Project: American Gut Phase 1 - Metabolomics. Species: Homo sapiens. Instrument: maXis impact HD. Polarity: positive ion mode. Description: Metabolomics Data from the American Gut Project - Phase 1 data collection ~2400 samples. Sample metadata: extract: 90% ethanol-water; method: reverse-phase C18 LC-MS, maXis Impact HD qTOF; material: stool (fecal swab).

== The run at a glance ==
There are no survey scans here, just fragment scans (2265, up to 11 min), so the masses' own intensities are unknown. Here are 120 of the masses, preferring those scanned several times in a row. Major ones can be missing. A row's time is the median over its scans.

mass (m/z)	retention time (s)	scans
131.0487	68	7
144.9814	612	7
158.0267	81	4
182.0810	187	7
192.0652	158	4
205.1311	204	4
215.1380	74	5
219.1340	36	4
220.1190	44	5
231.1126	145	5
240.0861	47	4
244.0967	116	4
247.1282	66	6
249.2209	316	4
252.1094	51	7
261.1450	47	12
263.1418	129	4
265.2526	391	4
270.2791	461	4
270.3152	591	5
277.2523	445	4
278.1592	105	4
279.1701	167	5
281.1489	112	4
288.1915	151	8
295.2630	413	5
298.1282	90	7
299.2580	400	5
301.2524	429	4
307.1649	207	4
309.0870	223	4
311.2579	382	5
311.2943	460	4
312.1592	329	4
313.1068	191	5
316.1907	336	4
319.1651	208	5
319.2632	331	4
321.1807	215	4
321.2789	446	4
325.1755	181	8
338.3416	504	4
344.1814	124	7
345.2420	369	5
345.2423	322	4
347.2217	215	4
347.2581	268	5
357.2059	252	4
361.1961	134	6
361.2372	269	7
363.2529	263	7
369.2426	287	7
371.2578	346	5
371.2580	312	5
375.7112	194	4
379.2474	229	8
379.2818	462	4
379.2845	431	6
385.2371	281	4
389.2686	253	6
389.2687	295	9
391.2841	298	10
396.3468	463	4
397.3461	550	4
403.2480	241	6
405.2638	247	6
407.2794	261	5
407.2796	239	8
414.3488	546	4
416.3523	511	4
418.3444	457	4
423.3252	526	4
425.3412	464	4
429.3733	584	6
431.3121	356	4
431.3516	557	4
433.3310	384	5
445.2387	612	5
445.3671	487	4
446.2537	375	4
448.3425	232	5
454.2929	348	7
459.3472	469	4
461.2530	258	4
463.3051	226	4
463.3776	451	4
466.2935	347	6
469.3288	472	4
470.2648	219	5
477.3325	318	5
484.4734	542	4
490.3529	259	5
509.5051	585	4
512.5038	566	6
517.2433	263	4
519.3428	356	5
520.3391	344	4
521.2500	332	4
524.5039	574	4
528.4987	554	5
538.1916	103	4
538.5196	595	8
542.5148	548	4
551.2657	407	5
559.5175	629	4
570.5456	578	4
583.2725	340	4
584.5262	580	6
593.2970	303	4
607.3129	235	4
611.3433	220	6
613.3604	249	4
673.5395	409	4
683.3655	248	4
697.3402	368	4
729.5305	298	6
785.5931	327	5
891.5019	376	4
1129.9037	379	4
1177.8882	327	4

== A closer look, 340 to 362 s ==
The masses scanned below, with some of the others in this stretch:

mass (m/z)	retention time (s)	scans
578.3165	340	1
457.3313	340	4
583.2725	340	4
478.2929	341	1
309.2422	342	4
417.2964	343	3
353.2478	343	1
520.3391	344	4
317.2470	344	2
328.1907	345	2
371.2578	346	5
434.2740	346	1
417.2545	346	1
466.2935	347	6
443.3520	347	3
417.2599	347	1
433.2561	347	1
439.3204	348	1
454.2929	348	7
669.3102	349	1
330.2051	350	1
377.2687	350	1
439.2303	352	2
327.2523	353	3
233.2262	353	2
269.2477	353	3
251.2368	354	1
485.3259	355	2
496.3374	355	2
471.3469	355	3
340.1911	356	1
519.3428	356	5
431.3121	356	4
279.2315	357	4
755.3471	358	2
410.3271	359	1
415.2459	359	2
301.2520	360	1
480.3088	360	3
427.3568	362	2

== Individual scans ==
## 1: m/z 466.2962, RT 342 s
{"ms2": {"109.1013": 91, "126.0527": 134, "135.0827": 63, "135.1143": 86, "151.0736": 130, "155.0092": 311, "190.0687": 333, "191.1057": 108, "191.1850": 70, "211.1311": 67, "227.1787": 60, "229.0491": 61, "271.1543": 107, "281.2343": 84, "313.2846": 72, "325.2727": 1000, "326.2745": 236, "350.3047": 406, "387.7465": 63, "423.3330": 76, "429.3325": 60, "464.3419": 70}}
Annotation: Best ion formula, uncertain: C29H40NO4+. A better scan would help confirm this.

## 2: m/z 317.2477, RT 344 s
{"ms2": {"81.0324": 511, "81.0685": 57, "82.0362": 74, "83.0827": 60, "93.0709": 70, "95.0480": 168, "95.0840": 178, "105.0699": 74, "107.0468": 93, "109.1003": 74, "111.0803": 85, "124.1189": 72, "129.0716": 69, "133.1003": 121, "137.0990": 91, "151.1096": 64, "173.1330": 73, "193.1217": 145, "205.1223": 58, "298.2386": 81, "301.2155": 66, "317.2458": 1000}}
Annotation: Fragments: 193.1217 C12H17O2+, 95.0480 C6H7O+, 81.0324 C5H5O+. Best ion formula, uncertain: C21H33O2+.
Chance of each structure for C21H32O2 [M+H]+:
  CC1=C2CCC3C(CCC4(C)C3CCC4(C)O)C2(C)CCC1=O: 0.10
  17-(furan-2-yl)heptadeca-3,7,9-trien-6-ol, CCC=CCC(O)C=CC=CCCCCCCCc1ccco1: 0.04
  not listed: 0.86

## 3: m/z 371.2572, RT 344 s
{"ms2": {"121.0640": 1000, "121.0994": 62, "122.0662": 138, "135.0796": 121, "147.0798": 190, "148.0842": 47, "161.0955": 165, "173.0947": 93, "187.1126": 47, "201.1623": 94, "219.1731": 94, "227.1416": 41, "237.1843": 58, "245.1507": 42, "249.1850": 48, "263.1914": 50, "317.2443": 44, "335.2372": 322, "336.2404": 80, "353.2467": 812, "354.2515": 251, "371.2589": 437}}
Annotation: Fragments: 353.2467 C24H33O2+, 335.2372 C24H31O+, 121.0640 C8H9O+. [M+H]+ of C24H34O3; best candidate, uncertain: 3-Oxochola-1,4-dien-24-oic Acid, CC(CCC(=O)O)C1CCC2C3CCC4=CC(=O)C=CC4(C)C3CCC12C.
Chance of each structure for C24H34O3 [M+H]+:
  3-Oxochola-1,4-dien-24-oic Acid, CC(CCC(=O)O)C1CCC2C3CCC4=CC(=O)C=CC4(C)C3CCC12C: 0.61
  not listed: 0.39

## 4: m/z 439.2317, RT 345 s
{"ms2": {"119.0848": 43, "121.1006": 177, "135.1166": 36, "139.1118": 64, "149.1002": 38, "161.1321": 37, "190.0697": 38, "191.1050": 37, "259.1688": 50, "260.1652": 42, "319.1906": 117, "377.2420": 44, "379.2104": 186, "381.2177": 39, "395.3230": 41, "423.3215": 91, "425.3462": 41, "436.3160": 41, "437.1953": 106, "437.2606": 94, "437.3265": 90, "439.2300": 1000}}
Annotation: Assigned ions: 379.2104 C21H31O6+, 121.1006 C9H13+. Best ion formula, uncertain: C23H35O8+.

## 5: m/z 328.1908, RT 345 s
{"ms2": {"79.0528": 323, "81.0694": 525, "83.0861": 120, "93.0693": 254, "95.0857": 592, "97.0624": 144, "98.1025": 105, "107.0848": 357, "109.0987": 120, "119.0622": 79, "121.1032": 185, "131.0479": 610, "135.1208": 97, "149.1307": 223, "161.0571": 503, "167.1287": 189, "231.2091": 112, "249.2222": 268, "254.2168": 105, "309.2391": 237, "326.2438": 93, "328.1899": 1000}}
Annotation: Fragment formulas: 95.0857 C7H11+, 81.0694 C6H9+. Best ion formula, uncertain: C20H26NO3+.

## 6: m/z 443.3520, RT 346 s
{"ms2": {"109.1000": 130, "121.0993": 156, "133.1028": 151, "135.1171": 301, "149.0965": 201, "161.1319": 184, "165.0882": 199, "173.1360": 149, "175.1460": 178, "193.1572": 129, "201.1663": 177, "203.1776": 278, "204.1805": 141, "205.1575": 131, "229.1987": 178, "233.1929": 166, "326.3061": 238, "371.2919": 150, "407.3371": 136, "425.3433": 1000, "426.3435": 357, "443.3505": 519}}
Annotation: Fragments: 161.1319 C12H17+, 149.0965 C10H13O+, 135.1171 C10H15+. Composition C29H47O3+; not identified further.

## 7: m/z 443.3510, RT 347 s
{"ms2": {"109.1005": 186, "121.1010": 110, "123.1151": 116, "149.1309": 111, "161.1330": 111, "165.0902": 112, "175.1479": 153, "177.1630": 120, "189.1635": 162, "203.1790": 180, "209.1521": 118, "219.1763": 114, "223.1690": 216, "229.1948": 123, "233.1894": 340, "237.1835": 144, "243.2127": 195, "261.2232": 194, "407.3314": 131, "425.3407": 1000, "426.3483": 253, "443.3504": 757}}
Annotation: Assigned ions: 425.3407 C29H45O2+, 233.1894 C16H25O+, 223.1690 C14H23O2+, 109.1005 C8H13+. Composition C29H47O3+; not identified further.

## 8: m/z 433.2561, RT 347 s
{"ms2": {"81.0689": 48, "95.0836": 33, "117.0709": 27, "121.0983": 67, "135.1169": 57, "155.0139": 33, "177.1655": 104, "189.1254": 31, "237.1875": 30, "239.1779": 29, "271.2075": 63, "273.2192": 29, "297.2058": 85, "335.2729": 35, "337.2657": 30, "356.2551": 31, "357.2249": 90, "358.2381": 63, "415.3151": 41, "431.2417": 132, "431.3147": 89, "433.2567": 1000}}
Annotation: By mass alone: 135.1169 C10H15+.

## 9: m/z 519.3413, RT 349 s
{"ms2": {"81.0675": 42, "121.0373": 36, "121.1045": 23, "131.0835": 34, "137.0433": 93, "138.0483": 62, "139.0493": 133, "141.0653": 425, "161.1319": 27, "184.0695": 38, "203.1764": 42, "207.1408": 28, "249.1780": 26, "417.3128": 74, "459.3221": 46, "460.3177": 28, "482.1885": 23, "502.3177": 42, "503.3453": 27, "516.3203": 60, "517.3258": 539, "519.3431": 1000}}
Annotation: By mass alone: 141.0653 C6H9N2O2+, 139.0493 C6H7N2O2+.

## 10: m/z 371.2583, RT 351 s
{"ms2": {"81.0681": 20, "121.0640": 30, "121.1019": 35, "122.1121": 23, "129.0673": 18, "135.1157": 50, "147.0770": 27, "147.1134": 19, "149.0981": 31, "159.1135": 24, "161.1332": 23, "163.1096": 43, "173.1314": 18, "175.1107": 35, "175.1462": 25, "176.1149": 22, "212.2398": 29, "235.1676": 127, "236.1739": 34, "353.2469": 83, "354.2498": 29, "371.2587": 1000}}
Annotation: Fragment formulas: 353.2469 C24H33O2+, 175.1107 C12H15O+, 135.1157 C10H15+, 121.0640 C8H9O+. Composition C24H35O3+; not identified further.

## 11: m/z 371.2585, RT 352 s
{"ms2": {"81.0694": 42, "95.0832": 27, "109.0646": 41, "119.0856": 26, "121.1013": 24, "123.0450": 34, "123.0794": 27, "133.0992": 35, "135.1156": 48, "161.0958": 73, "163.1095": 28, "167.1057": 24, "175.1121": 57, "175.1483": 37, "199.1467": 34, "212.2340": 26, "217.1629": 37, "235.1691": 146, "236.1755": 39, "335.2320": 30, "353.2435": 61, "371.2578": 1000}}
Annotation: Fragment formulas: 235.1691 C15H23O2+, 175.1121 C12H15O+, 161.0958 C11H13O+, 135.1156 C10H15+, 109.0646 C7H9O+, 81.0694 C6H9+. Likely 3-oxochola-4,6-dien-24-oate, CC(CCC(=O)O)C1CCC2C3C=CC4=CC(=O)CCC4(C)C3CCC12C (C24H34O3, [M+H]+).
Chance of each structure for C24H34O3 [M+H]+:
  3-oxochola-4,6-dien-24-oate, CC(CCC(=O)O)C1CCC2C3C=CC4=CC(=O)CCC4(C)C3CCC12C: 0.81
  C=CCC1CC2=CC(=O)CCC2(C)C2CCC3(C)C(CC(=O)O)CCC3C12: 0.03
  not listed: 0.16

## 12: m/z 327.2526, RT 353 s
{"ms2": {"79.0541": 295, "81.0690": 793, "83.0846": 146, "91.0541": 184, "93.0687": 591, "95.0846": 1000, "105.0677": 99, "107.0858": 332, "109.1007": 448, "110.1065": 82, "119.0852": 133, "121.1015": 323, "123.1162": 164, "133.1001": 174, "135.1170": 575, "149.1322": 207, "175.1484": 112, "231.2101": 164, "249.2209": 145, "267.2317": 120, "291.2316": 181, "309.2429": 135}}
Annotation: Fragments: 95.0846 C7H11+, 81.0690 C6H9+. Ion C19H35O4+, likely [M+H]+ of C19H34O4; structure open.

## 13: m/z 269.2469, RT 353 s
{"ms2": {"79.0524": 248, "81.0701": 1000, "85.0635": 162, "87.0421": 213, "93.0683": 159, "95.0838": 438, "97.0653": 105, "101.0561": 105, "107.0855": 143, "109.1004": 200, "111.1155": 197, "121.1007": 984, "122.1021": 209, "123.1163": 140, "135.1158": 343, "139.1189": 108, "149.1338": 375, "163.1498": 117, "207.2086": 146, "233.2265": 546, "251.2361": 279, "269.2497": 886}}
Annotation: Ranked ion formulas (unconfirmed): C17H33O2+ 0.93. If C17H33O2+: assigned product ions: 251.2361 C17H31O+, 233.2265 C17H29+, 135.1158 C10H15+, 121.1007 C9H13+, 109.1004 C8H13+, 81.0701 C6H9+. Neutral losses: H2O to 251.2361, 2 H2O to 233.2265.

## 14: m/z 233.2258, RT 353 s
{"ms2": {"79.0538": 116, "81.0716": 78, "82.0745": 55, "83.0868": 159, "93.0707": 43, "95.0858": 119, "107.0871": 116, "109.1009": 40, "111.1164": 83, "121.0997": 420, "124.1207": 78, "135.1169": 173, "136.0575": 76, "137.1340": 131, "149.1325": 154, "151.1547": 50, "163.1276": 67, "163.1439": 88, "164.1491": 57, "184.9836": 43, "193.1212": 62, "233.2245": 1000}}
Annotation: Assigned ions: 149.1325 C11H17+, 135.1169 C10H15+, 95.0858 C7H11+, 79.0538 C6H7+. Best ion formula, uncertain: C17H29+.

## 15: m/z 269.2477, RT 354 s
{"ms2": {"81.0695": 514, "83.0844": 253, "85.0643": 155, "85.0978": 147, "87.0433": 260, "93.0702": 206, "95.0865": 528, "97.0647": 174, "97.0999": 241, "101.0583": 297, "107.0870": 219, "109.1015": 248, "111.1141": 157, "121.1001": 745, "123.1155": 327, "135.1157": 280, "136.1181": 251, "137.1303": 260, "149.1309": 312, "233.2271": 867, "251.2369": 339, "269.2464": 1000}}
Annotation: Composition C17H33O2+; not identified further. A better scan would help confirm this.

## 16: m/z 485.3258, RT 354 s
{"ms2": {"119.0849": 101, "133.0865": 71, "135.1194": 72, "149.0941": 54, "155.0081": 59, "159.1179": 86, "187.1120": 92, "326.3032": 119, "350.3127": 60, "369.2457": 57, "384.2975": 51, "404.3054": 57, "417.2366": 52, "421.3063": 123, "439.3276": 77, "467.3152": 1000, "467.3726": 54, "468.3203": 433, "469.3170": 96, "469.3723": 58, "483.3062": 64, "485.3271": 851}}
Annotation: Assigned ions: 467.3152 C30H43O4+, 187.1120 C13H15O+, 119.0849 C9H11+. Ion C30H45O5+, likely [M+H]+ of C30H44O5; structure open.

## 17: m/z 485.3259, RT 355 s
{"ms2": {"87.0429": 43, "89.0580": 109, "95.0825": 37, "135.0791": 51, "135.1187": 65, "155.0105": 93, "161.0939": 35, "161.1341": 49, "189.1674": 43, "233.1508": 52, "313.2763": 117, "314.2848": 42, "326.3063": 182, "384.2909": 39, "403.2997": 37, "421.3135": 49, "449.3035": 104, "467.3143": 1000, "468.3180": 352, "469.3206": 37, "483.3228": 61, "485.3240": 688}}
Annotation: Peaks explained: 467.3143 C30H43O4+, 449.3035 C30H41O3+. Ion C30H45O5+, likely [M+H]+ of C30H44O5; structure open.

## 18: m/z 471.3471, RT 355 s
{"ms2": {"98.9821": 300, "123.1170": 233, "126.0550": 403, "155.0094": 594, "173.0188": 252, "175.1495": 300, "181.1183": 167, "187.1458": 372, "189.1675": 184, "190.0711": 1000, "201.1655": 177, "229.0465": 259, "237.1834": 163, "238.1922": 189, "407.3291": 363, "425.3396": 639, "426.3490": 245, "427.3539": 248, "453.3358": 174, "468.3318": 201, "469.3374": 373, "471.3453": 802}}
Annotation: Fragments: 425.3396 C29H45O2+, 407.3291 C29H43O+. Composition C30H47O4+; not identified further. Some main peaks are unassigned, so the spectrum may be mixed.

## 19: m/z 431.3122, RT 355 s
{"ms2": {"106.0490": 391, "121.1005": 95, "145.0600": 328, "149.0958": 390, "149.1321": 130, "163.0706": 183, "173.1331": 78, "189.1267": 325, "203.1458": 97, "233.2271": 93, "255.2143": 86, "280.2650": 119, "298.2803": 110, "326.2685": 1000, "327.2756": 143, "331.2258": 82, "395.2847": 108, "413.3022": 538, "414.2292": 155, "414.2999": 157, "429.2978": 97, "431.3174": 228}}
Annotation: Best ion formula, uncertain: C22H43N2O6+. A better scan would help confirm this.

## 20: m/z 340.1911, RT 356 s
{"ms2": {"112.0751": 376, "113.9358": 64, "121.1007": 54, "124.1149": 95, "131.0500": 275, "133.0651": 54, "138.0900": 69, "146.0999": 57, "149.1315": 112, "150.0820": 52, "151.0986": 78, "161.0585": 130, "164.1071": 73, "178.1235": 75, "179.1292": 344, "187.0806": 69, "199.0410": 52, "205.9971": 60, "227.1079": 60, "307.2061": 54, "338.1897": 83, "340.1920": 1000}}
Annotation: Assigned product ions: 164.1071 C10H14NO+, 161.0585 C10H9O2+, 149.1315 C11H17+, 112.0751 C6H10NO+. Best ion formula, uncertain: C21H26NO3+.

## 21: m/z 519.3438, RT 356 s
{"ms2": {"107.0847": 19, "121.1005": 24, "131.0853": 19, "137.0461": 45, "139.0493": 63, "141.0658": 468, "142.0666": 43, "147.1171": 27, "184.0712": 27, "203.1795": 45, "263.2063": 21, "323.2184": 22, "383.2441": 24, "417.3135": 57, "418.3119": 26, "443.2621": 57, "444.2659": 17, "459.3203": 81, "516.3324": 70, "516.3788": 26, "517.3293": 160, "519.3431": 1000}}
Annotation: Composition C32H48NaO4+; not identified further. This ion alone may not settle the call.

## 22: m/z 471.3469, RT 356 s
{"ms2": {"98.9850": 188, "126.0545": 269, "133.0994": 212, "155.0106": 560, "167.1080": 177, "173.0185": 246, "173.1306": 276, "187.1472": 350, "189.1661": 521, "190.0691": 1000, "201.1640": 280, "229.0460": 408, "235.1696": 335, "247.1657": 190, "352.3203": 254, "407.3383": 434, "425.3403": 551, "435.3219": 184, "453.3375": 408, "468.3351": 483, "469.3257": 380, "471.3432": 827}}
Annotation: Assigned ions: 425.3403 C29H45O2+, 235.1696 C15H23O2+, 201.1640 C15H21+, 187.1472 C14H19+. Composition C30H47O4+; not identified further. Some main peaks are unassigned, so the spectrum may be mixed.

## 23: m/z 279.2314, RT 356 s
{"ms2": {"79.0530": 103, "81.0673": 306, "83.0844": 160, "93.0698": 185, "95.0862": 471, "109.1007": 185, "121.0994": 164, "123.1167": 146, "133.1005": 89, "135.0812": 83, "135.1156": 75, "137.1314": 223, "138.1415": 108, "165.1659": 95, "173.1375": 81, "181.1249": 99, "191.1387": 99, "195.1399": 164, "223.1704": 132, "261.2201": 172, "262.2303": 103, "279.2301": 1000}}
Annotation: Assigned product ions: 137.1314 C10H17+, 95.0862 C7H11+. Composition C18H31O2+; not identified further.

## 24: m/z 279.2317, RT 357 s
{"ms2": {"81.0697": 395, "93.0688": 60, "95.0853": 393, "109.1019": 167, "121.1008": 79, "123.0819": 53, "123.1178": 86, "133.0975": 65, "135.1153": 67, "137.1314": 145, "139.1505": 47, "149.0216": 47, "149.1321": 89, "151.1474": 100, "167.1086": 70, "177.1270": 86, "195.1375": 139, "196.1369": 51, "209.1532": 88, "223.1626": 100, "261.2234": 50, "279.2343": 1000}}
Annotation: By mass alone: 151.1474 C11H19+, 149.1321 C11H17+, 121.1008 C9H13+, 95.0853 C7H11+, 81.0697 C6H9+.

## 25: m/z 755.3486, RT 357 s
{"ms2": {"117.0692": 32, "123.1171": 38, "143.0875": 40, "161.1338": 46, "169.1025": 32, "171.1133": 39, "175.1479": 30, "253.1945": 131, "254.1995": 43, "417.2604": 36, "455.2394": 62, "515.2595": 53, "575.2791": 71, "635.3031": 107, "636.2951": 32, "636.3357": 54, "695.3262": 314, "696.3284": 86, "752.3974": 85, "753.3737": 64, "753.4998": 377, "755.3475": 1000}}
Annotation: Neutral losses: C2H4O2 to 695.3262. By mass alone: 123.1171 C9H15+, 117.0692 C9H9+.

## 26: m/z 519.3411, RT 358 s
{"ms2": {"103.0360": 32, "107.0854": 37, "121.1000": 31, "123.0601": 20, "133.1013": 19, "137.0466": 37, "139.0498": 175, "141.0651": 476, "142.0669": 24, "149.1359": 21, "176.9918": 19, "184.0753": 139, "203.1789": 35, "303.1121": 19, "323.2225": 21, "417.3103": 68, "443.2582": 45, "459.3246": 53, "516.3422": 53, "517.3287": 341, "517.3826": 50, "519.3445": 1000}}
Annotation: By mass alone: 141.0651 C6H9N2O2+, 139.0498 C6H7N2O2+, 107.0854 C8H11+.

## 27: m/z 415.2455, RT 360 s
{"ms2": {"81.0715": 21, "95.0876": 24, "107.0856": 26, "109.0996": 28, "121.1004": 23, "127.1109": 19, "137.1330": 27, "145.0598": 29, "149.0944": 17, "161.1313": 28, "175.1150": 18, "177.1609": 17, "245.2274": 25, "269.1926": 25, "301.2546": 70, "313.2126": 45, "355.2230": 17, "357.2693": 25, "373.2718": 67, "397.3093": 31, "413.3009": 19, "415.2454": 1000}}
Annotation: Neutral losses: C2H4O2 to 355.2230. By mass alone: 145.0598 C5H9N2O3+, 121.1004 C9H13+, 107.0856 C8H11+.

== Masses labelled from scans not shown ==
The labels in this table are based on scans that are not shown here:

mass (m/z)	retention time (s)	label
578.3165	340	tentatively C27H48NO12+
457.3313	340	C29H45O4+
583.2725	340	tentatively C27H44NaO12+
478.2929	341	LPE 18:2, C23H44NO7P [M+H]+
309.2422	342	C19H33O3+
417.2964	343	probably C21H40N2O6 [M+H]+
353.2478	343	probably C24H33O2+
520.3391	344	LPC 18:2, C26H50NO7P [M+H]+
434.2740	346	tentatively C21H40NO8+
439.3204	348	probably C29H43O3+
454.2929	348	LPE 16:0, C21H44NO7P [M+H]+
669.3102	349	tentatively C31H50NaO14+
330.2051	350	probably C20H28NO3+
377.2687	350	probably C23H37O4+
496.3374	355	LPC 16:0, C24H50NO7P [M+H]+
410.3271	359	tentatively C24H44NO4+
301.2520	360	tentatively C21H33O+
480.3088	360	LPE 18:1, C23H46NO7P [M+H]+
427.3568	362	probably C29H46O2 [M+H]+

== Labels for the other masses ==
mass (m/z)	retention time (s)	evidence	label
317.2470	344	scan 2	tentatively C21H33O2+
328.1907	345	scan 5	tentatively C20H26NO3+
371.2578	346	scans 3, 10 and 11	likely 3-oxochola-4,6-dien-24-oate, C24H34O3 [M+H]+
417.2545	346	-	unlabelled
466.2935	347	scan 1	tentatively C29H40NO4+
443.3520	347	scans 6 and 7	probably C29H47O3+
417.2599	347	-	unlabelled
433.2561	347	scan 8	unlabelled
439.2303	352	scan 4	tentatively C23H35O8+
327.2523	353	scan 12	probably C19H34O4 [M+H]+
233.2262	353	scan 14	tentatively C17H29+
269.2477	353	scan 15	probably C17H33O2+
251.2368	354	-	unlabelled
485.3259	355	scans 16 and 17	probably C30H44O5 [M+H]+
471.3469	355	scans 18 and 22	probably C30H47O4+ (the spectrum may be mixed)
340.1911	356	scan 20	tentatively C21H26NO3+
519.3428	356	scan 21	probably C32H48NaO4+
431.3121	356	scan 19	tentatively C22H43N2O6+
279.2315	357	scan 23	probably C18H31O2+
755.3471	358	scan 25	unlabelled
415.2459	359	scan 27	unlabelled